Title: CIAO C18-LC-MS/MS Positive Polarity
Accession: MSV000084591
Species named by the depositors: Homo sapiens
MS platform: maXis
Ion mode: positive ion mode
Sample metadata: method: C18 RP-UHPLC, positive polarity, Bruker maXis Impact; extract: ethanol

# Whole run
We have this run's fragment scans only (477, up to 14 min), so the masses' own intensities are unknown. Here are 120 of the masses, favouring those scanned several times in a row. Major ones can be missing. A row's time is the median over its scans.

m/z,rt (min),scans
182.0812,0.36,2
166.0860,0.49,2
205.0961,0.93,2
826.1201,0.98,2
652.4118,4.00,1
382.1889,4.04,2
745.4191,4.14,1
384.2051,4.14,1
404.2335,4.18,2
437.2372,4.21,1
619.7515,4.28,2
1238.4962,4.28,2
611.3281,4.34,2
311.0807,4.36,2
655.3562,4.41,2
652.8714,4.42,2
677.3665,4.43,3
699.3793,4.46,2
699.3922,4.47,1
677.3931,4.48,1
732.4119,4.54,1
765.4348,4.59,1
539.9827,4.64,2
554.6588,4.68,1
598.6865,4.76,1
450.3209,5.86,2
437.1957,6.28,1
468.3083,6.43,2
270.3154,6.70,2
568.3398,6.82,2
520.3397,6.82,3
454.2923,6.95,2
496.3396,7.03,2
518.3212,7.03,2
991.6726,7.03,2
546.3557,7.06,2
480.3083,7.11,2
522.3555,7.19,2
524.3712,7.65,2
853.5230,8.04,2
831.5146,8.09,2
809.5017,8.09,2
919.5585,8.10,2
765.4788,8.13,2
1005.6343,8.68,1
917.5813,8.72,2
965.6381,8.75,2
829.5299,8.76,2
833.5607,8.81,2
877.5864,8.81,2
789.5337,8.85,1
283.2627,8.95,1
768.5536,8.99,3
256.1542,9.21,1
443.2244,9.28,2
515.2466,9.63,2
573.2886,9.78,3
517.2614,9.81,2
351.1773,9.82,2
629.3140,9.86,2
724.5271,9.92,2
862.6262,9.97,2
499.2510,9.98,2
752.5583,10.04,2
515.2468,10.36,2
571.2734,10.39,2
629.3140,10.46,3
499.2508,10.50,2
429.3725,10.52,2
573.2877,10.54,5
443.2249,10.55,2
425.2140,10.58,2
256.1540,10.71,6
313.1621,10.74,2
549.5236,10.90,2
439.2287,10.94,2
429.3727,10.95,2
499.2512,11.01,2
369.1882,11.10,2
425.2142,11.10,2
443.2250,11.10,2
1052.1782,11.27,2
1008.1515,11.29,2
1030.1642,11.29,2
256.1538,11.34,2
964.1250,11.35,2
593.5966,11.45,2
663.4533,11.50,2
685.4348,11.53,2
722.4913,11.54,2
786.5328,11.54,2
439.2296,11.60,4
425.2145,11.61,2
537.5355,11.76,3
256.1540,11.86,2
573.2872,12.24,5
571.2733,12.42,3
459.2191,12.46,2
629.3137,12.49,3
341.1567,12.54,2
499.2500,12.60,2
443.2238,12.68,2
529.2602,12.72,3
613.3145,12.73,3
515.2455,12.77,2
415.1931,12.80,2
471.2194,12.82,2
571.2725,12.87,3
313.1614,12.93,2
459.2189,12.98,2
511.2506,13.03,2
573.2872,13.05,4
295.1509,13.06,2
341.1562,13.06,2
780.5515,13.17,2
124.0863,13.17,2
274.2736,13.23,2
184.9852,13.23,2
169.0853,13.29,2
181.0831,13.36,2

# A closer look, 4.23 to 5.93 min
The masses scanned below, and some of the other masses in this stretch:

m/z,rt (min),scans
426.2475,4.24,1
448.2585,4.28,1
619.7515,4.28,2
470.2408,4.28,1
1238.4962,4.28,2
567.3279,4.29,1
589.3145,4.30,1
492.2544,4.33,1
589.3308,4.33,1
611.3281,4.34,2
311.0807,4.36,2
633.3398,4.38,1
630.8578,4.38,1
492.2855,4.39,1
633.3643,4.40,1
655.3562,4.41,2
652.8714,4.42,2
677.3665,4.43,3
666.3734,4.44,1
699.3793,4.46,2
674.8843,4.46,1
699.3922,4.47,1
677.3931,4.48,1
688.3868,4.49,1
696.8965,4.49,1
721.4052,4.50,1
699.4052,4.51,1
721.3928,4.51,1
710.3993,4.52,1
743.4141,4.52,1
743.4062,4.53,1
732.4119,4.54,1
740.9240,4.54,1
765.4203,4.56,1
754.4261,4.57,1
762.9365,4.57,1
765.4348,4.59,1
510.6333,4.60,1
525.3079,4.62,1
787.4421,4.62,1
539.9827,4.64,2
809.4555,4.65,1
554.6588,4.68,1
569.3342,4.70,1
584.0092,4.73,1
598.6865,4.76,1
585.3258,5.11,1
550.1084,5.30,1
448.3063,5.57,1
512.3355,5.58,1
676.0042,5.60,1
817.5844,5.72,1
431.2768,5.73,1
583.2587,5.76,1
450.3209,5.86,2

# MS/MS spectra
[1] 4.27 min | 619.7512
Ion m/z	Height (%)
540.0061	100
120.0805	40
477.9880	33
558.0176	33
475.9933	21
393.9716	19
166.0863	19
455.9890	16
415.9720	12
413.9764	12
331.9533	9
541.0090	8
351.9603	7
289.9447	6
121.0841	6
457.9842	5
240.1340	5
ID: Likely inorganic or metal-containing ion.

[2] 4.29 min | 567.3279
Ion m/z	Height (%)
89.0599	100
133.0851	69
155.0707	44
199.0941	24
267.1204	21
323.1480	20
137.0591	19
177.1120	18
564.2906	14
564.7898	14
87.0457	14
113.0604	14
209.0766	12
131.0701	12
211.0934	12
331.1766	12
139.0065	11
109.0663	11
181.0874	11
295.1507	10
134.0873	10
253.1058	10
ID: Low-mass fragments fit 155.0707 C8H11O3+, 131.0701 C6H11O3+, 89.0599 C4H9O2+. Possible markers: 89.0599 (polyethylene glycol unit).

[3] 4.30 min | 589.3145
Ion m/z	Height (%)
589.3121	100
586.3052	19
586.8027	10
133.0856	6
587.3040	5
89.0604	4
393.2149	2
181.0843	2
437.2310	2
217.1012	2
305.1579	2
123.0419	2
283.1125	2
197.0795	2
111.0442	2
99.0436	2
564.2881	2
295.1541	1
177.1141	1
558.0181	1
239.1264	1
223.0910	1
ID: Low-mass fragments fit 133.0856 C6H13O3+, 111.0442 C6H7O2+. Possible markers: 133.0856 (polyethylene glycol unit).

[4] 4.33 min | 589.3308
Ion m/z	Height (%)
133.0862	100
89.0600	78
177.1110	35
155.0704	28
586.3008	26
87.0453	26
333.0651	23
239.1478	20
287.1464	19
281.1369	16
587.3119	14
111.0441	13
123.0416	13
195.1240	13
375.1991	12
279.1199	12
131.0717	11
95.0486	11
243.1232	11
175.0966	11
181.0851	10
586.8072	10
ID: Low-mass fragments fit 155.0704 C8H11O3+, 133.0862 C6H13O3+, 111.0441 C6H7O2+, 89.0600 C4H9O2+. Possible markers: 133.0862 (polyethylene glycol unit), 89.0600 (polyethylene glycol unit).

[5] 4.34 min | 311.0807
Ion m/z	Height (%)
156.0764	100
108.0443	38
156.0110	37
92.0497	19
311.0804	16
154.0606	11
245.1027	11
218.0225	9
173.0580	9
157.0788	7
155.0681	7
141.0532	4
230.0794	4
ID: The ion is C12H15N4O4S+. Likely class: Benzene and substituted derivatives.
Assigned peaks:
  92.0497 = C6H6N+
  108.0443 = C6H6NO+
  154.0606 = C6H8N3O2+
  156.0110 = C6H6NO2S+
  156.0764 = C6H10N3O2+
  218.0225 = C6H8N3O4S+ (loss of C6H7N)
  245.1027 = C12H13N4O2+ (loss of H2O2S)
  311.0804 = C12H15N4O4S+ precursor

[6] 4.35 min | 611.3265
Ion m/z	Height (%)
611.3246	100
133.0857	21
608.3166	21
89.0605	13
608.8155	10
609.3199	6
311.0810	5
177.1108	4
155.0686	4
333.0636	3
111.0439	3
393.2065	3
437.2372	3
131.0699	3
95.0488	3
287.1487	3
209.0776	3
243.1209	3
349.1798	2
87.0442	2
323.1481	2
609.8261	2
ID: Low-mass fragments fit 133.0857 C6H13O3+, 131.0699 C6H11O3+, 111.0439 C6H7O2+, 95.0488 C6H7O+, 87.0442 C4H7O2+. Possible markers: 133.0857 (polyethylene glycol unit).

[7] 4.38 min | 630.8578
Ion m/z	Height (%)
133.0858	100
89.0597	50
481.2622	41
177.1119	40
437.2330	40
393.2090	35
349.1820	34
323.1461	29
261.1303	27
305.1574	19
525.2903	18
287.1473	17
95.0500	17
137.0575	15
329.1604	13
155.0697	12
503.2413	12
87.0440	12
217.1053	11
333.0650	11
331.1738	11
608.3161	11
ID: Low-mass fragments fit 133.0858 C6H13O3+, 89.0597 C4H9O2+, 87.0440 C4H7O2+. Possible markers: 133.0858 (polyethylene glycol unit), 89.0597 (polyethylene glycol unit).

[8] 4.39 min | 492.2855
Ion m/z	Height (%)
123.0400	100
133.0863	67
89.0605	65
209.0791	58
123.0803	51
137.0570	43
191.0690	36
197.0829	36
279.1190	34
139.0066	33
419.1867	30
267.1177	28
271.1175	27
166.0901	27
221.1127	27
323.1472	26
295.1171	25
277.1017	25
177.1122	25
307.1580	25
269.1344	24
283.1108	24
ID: Low-mass fragments fit 133.0863 C6H13O3+. Possible markers: 133.0863 (polyethylene glycol unit).

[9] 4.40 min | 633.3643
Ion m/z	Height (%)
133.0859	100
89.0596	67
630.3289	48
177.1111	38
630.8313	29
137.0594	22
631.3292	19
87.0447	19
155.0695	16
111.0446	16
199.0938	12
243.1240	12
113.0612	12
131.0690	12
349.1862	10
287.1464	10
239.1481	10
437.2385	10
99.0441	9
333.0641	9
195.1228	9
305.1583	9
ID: Low-mass fragments fit 133.0859 C6H13O3+, 111.0446 C6H7O2+, 99.0441 C5H7O2+, 89.0596 C4H9O2+. Possible markers: 133.0859 (polyethylene glycol unit), 89.0596 (polyethylene glycol unit).

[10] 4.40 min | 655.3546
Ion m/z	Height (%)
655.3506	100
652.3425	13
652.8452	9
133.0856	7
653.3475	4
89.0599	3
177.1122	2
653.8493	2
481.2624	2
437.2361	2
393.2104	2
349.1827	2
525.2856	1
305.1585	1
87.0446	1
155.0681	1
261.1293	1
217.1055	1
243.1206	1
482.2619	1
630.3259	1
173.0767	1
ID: Low-mass fragments fit 133.0856 C6H13O3+, 89.0599 C4H9O2+, 87.0446 C4H7O2+. Possible markers: 133.0856 (polyethylene glycol unit), 89.0599 (polyethylene glycol unit).

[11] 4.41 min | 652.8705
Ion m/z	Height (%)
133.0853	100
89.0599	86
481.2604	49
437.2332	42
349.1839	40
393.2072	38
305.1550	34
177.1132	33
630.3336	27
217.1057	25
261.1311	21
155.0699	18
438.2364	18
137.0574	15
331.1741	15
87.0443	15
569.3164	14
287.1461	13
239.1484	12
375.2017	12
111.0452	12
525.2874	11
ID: Low-mass fragments fit 155.0699 C8H11O3+, 89.0599 C4H9O2+, 87.0443 C4H7O2+. Possible markers: 89.0599 (polyethylene glycol unit).

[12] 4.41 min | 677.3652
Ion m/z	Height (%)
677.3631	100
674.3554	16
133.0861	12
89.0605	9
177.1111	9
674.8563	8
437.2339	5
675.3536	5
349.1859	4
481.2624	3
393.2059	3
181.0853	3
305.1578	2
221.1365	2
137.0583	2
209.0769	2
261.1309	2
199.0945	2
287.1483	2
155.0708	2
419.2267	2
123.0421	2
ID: Low-mass fragments fit 133.0861 C6H13O3+. Possible markers: 133.0861 (polyethylene glycol unit).

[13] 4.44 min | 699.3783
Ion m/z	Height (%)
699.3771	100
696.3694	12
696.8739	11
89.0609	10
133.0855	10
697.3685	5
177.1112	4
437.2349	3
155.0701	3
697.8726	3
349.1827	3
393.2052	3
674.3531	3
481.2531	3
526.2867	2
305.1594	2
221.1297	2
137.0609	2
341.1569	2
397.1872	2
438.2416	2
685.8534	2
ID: Low-mass fragments fit 155.0701 C8H11O3+, 133.0855 C6H13O3+. Possible markers: 133.0855 (polyethylene glycol unit).

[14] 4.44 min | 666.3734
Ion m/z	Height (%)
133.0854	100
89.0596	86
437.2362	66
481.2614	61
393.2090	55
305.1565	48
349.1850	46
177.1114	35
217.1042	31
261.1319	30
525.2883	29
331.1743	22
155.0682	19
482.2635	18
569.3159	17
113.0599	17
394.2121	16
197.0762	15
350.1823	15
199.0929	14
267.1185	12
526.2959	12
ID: Low-mass fragments fit 113.0599 C6H9O2+, 89.0596 C4H9O2+. Possible markers: 89.0596 (polyethylene glycol unit).

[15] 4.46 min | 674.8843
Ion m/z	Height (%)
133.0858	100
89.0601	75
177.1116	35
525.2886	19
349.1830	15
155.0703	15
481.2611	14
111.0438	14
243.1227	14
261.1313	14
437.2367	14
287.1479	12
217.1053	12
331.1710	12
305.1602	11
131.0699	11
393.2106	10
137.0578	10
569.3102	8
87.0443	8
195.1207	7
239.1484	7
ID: Low-mass fragments fit 155.0703 C8H11O3+, 133.0858 C6H13O3+, 131.0699 C6H11O3+, 111.0438 C6H7O2+, 89.0601 C4H9O2+, 87.0443 C4H7O2+. Possible markers: 133.0858 (polyethylene glycol unit), 89.0601 (polyethylene glycol unit).

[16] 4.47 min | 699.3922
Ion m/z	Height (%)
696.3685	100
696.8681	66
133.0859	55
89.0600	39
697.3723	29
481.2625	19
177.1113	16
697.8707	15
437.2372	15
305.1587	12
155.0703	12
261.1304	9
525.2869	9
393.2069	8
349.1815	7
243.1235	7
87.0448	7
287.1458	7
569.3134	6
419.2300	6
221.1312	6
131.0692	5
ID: Low-mass fragments fit 155.0703 C8H11O3+, 133.0859 C6H13O3+, 89.0600 C4H9O2+. Possible markers: 133.0859 (polyethylene glycol unit), 89.0600 (polyethylene glycol unit).

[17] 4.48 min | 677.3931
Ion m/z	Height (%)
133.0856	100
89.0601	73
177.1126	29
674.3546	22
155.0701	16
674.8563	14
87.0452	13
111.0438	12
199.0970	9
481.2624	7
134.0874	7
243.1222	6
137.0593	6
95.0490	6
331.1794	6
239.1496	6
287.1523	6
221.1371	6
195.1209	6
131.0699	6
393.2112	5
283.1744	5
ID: Low-mass fragments fit 155.0701 C8H11O3+, 133.0856 C6H13O3+, 131.0699 C6H11O3+, 111.0438 C6H7O2+, 95.0490 C6H7O+, 89.0601 C4H9O2+. Possible markers: 133.0856 (polyethylene glycol unit), 89.0601 (polyethylene glycol unit).

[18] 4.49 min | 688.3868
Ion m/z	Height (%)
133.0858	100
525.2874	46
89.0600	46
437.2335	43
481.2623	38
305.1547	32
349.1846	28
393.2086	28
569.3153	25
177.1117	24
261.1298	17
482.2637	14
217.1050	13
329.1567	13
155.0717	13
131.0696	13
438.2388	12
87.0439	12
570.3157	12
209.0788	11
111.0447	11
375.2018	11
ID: Low-mass fragments fit 133.0858 C6H13O3+, 89.0600 C4H9O2+, 87.0439 C4H7O2+. Possible markers: 133.0858 (polyethylene glycol unit), 89.0600 (polyethylene glycol unit).

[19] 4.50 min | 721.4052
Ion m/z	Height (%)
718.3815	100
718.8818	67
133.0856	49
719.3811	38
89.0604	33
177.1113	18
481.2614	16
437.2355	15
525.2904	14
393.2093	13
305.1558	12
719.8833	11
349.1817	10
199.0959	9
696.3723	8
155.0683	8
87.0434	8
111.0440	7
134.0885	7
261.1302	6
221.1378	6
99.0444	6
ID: Low-mass fragments fit 133.0856 C6H13O3+, 111.0440 C6H7O2+, 99.0444 C5H7O2+, 87.0434 C4H7O2+. Possible markers: 133.0856 (polyethylene glycol unit).

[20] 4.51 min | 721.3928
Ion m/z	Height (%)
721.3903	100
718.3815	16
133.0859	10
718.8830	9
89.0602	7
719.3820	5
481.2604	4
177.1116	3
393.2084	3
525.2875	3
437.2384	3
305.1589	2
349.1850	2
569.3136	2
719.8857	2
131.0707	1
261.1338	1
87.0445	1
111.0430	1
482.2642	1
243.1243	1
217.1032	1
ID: Low-mass fragments fit 133.0859 C6H13O3+, 131.0707 C6H11O3+, 89.0602 C4H9O2+, 87.0445 C4H7O2+. Possible markers: 133.0859 (polyethylene glycol unit), 89.0602 (polyethylene glycol unit).

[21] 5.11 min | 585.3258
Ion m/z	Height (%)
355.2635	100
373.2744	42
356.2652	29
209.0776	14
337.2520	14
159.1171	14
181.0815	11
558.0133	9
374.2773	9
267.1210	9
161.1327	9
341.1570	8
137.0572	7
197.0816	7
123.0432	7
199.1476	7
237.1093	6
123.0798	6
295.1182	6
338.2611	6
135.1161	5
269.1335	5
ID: The ion is C30H49O11+. Likely class: Steroids and steroid derivatives.
Structure candidates for C30H48O11 [M+H]+, most likely first:
  hyocholate 6-O-(beta-glucuronate), CC(CCC(=O)O)C1CCC2C3C(O)C(OC4OC(C(=O)O)C(O)C(O)C4O)C4CC(O)CCC4(C)C3CCC12C 0.08
  CC(CCC(=O)O)C1CCC2C3C(OC4OC(C(=O)O)C(O)C(O)C4O)C(O)C4CC(O)CCC4(C)C3CCC12C 0.04
  none of these 0.88
Assigned peaks:
  135.1161 = C10H15+
  159.1171 = C12H15+
  161.1327 = C12H17+
  199.1476 = C15H19+
  295.1182 = C15H19O6+
  355.2635 = C24H35O2+
  373.2744 = C24H37O3+

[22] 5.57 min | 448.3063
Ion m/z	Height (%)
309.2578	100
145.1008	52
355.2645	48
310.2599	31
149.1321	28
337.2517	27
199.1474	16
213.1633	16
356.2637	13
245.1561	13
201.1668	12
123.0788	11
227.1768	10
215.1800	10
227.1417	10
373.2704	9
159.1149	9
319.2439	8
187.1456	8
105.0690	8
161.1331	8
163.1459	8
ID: The ion is C26H42NO5+. Likely class: Steroids and steroid derivatives.
Assigned peaks:
  105.0690 = C8H9+
  145.1008 = C11H13+
  149.1321 = C11H17+
  161.1331 = C12H17+
  199.1474 = C15H19+
  213.1633 = C16H21+
  215.1800 = C16H23+
  309.2578 = C23H33+
  337.2517 = C24H33O+

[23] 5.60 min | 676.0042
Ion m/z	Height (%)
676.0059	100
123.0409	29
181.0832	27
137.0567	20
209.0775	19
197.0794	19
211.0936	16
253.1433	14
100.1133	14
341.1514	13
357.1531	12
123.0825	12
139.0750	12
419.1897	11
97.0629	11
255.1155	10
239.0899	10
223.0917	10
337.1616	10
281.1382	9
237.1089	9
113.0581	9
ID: Unknown.

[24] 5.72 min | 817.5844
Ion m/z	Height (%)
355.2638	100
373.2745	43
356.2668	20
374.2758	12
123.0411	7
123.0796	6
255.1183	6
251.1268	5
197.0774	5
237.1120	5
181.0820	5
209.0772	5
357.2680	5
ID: The ion is C48H81O10+. Likely class: Steroids and steroid derivatives.
Assigned peaks:
  251.1268 = C14H19O4+
  355.2638 = C24H35O2+
  373.2745 = C24H37O3+

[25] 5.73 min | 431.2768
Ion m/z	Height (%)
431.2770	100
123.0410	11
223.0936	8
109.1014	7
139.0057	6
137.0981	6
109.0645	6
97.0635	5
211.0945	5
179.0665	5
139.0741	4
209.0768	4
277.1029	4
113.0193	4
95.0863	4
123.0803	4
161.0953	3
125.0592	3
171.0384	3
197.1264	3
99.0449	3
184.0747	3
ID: Tentative composition C24H40NaO5+.

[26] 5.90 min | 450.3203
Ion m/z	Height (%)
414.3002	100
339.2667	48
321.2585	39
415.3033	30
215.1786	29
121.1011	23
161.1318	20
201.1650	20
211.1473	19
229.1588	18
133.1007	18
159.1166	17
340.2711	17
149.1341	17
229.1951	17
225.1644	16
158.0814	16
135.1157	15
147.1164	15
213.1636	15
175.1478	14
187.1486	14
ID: Level 2: glycodeoxycholic acid | C26H43NO5 | [M+H]+ | C1CC2C3CCC4CC(O)CCC4(C)C3CC(O)C2(C)C1C(C)CCC(=O)NCC(=O)O. Compound class: Lipids and lipid-like molecules > Steroids and steroid derivatives.
Assigned peaks:
  121.1011 = C9H13+
  133.1007 = C10H13+
  135.1157 = C10H15+
  147.1164 = C11H15+
  158.0814 = C7H12NO3+ from *C(C)CCC(=O)NCC(=O)O
  159.1166 = C12H15+
  161.1318 = C12H17+
  175.1478 = C13H19+
  187.1486 = C14H19+
  211.1473 = C16H19+
  213.1636 = C16H21+
  215.1786 = C16H23+
  225.1644 = C17H21+
  229.1588 = C16H21O+
  229.1951 = C17H25+
  321.2585 = C24H33+
  339.2667 = C24H35O+
  414.3002 = C26H40NO3+ (loss of 2 H2O)

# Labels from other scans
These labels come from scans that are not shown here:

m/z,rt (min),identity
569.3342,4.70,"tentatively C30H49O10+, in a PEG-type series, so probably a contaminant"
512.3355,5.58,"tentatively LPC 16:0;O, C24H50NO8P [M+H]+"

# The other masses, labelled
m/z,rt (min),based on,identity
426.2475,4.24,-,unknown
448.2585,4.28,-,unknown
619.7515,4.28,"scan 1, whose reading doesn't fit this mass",unknown
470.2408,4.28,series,"probably an ethoxylated polymer, one of a series 44.026 Da apart in neutral mass"
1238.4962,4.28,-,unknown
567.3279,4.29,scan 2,unknown
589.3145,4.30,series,"probably an ethoxylated polymer, one of a series 44.026 Da apart in neutral mass"
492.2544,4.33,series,"probably an ethoxylated polymer, one of a series 44.026 Da apart in neutral mass"
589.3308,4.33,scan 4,unknown
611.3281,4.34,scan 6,unknown
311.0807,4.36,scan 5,C12H15N4O4S+
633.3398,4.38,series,"probably an ethoxylated polymer, one of a series 44.026 Da apart in neutral mass"
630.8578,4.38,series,"probably an ethoxylated polymer, one of a series 44.026 Da apart in neutral mass"
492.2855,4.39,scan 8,unknown
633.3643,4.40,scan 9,unknown
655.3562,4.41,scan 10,unknown
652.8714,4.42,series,"probably an ethoxylated polymer, one of a series 44.026 Da apart in neutral mass"
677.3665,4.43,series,"probably an ethoxylated polymer, one of a series 44.026 Da apart in neutral mass"
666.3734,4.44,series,"probably an ethoxylated polymer, one of a series 44.026 Da apart in neutral mass"
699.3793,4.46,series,"probably an ethoxylated polymer, one of a series 44.026 Da apart in neutral mass"
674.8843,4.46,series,"probably an ethoxylated polymer, one of a series 44.026 Da apart in neutral mass"
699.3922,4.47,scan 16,unknown
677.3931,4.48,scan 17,unknown
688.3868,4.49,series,"probably an ethoxylated polymer, one of a series 44.026 Da apart in neutral mass"
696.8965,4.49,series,"probably an ethoxylated polymer, one of a series 44.026 Da apart in neutral mass"
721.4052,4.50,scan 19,unknown
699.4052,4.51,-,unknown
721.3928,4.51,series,"probably an ethoxylated polymer, one of a series 44.026 Da apart in neutral mass"
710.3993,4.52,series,"probably an ethoxylated polymer, one of a series 44.026 Da apart in neutral mass"
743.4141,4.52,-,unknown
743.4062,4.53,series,"probably an ethoxylated polymer, one of a series 44.026 Da apart in neutral mass"
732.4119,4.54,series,"probably an ethoxylated polymer, one of a series 44.026 Da apart in neutral mass"
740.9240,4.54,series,"probably an ethoxylated polymer, one of a series 44.026 Da apart in neutral mass"
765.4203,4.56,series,"probably an ethoxylated polymer, one of a series 44.026 Da apart in neutral mass"
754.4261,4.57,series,"probably an ethoxylated polymer, one of a series 44.026 Da apart in neutral mass"
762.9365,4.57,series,"probably an ethoxylated polymer, one of a series 44.026 Da apart in neutral mass"
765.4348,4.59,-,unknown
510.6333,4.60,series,"probably an ethoxylated polymer, one of a series 44.026 Da apart in neutral mass"
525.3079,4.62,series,"probably an ethoxylated polymer, one of a series 44.026 Da apart in neutral mass"
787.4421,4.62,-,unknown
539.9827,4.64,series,"probably an ethoxylated polymer, one of a series 44.026 Da apart in neutral mass"
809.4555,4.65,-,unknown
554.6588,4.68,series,"probably an ethoxylated polymer, one of a series 44.026 Da apart in neutral mass"
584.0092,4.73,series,"probably an ethoxylated polymer, one of a series 44.026 Da apart in neutral mass"
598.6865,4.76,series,"probably an ethoxylated polymer, one of a series 44.026 Da apart in neutral mass"
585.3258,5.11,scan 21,C30H49O11+
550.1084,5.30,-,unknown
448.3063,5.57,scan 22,C26H42NO5+
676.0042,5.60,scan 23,unknown
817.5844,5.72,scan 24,C48H81O10+
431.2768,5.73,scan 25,tentatively C24H40NaO5+
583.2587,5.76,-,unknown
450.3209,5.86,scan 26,"putatively glycodeoxycholic acid, C26H43NO5 [M+H]+"